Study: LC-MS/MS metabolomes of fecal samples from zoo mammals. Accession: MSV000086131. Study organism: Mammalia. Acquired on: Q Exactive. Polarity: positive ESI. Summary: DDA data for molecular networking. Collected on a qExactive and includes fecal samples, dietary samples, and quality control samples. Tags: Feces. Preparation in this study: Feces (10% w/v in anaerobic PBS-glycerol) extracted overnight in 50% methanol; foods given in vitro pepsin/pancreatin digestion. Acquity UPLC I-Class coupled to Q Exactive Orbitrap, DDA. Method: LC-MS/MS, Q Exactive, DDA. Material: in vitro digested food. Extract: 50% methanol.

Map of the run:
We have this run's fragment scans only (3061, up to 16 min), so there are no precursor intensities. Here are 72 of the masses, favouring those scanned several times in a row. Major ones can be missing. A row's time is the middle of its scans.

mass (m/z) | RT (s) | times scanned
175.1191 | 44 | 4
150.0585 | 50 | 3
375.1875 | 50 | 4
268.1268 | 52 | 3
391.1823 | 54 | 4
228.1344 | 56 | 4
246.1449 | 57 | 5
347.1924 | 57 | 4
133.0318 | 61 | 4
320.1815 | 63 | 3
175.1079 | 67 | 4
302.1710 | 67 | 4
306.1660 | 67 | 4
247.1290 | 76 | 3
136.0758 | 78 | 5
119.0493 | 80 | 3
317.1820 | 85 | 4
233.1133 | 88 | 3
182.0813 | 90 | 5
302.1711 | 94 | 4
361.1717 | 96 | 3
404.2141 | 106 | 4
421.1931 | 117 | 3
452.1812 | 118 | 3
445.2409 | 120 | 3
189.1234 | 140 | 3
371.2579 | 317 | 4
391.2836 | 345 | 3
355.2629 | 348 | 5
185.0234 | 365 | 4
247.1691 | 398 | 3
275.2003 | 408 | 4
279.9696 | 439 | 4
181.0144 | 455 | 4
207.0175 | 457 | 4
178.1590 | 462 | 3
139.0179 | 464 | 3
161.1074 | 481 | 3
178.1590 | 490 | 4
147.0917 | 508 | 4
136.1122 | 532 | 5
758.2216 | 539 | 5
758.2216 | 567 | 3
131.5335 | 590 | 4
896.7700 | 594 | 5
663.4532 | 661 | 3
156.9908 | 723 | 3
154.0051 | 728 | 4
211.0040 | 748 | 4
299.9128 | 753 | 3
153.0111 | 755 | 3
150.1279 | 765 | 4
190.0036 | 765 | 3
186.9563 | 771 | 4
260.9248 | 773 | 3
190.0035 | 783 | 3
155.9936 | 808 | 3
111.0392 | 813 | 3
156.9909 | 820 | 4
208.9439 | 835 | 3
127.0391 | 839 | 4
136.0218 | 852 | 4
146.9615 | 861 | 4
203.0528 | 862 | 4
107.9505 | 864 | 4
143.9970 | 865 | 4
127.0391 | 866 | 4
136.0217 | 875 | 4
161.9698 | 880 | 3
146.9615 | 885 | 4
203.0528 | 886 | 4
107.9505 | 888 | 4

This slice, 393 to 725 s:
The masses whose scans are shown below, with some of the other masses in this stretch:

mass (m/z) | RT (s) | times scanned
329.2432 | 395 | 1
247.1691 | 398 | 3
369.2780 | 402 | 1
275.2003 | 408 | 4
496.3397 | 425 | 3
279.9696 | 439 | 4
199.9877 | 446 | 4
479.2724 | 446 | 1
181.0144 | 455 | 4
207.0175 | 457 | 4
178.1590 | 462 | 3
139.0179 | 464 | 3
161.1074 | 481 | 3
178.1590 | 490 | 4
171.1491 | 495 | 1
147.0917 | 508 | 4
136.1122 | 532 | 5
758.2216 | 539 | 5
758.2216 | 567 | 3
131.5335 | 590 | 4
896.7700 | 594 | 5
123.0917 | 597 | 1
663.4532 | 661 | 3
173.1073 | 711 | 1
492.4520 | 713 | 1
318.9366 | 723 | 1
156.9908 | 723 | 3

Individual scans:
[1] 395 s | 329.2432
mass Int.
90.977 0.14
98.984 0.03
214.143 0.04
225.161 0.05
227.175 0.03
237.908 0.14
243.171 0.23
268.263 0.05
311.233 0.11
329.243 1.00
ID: Precursor loses H2O to 311.233.

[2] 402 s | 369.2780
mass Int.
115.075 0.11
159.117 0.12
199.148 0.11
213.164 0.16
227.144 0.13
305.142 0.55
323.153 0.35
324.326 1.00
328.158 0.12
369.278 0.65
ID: The ion is C25H37O2+. This scan alone may not settle the call. Much of the strong signal is not assigned to this ion.

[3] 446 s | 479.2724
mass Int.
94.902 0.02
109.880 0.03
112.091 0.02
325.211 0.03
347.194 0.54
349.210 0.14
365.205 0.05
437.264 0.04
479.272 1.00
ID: Ion formula probably C23H40N2NaO7+. This scan alone may not settle the call. Estimated probability 0.73.
Assigned peaks: 325.211 = C17H29N2O4+; 347.194 = C17H28N2NaO4+; 349.210 = C17H30N2NaO4+; 365.205 = C17H30N2NaO5+; 437.264 = C23H37N2O6+; 479.272 = C23H40N2NaO7+ precursor

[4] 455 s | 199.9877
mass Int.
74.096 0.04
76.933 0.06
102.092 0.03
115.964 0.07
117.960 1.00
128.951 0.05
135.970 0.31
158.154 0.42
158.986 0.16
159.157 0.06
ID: Reads as inorganic or metal-containing ion. Estimated probability 0.80.

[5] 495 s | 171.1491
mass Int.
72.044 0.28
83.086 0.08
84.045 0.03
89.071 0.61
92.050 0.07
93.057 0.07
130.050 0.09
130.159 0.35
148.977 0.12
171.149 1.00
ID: [M+H]+ of C9H18N2O; best candidate, uncertain: 3-Cyclohexyl-1,1-dimethylurea, CN(C)C(=O)NC1CCCCC1. Estimated probability 0.52.
Assigned peaks: 72.044 = C3H6NO+ (loss of C6H13N); 83.086 = C6H11+ (loss of C3H8N2O); 84.045 = C4H6NO+ (loss of C5H13N); 89.071 = C3H9N2O+ (loss of C6H10); 92.050 = C6H6N+; 93.057 = C6H7N+•; 171.149 = C9H19N2O+ precursor
Possible structures for C9H18N2O [M+H]+ (probability): 3-Cyclohexyl-1,1-dimethylurea, CN(C)C(=O)NC1CCCCC1: 0.52; other: 0.48

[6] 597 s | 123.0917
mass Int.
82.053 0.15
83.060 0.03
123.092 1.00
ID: Ion C7H11N2+, likely [M+H]+ of C7H10N2; structure open. Estimated probability 0.82.
Assigned peaks: 83.060 = C4H7N2+ (loss of C3H4); 123.092 = C7H11N2+ precursor

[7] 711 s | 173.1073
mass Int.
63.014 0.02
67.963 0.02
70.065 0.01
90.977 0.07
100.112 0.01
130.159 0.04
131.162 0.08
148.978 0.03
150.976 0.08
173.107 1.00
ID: Not annotated.

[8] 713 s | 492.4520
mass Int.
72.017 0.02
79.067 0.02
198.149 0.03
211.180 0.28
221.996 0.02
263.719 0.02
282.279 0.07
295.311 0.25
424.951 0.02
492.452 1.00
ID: Formula candidates: C30H58N3O2+ 0.62. If right, neutral C30H57N3O2, [M+H]+. If C30H58N3O2+: peaks explained: 295.311 C19H39N2+, 282.279 C18H36NO+, 211.180 C12H23N2O+, 198.149 C11H20NO2+.

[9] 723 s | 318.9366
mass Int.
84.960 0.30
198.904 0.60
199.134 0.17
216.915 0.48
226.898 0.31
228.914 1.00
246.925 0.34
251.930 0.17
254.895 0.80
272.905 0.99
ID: Reads as inorganic or metal-containing ion. Estimated probability 0.80.

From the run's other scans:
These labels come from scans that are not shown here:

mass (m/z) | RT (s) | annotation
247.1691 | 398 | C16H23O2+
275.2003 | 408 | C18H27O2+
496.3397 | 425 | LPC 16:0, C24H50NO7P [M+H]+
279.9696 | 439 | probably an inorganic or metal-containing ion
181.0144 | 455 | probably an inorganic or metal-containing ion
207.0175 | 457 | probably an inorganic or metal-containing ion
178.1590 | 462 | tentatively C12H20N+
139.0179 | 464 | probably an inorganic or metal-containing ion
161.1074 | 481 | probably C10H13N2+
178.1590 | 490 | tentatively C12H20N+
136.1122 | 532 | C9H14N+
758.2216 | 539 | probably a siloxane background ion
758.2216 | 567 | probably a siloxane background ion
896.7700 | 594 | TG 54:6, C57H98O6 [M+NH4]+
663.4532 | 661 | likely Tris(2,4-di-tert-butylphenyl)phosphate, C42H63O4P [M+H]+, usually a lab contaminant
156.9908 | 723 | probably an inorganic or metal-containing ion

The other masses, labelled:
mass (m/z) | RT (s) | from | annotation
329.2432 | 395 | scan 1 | not assigned
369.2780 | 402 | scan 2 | probably C25H37O2+ (the spectrum may be mixed)
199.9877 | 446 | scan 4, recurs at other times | probably an inorganic or metal-containing ion (perhaps background, or a peak's tail)
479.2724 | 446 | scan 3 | tentatively C23H40N2NaO7+
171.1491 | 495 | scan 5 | tentatively 3-Cyclohexyl-1,1-dimethylurea, C9H18N2O [M+H]+
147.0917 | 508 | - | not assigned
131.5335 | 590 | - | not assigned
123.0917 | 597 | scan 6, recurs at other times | probably C7H10N2 [M+H]+ (perhaps background, or a peak's tail)
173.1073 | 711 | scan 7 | not assigned
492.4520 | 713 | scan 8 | not assigned
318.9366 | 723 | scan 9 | probably an inorganic or metal-containing ion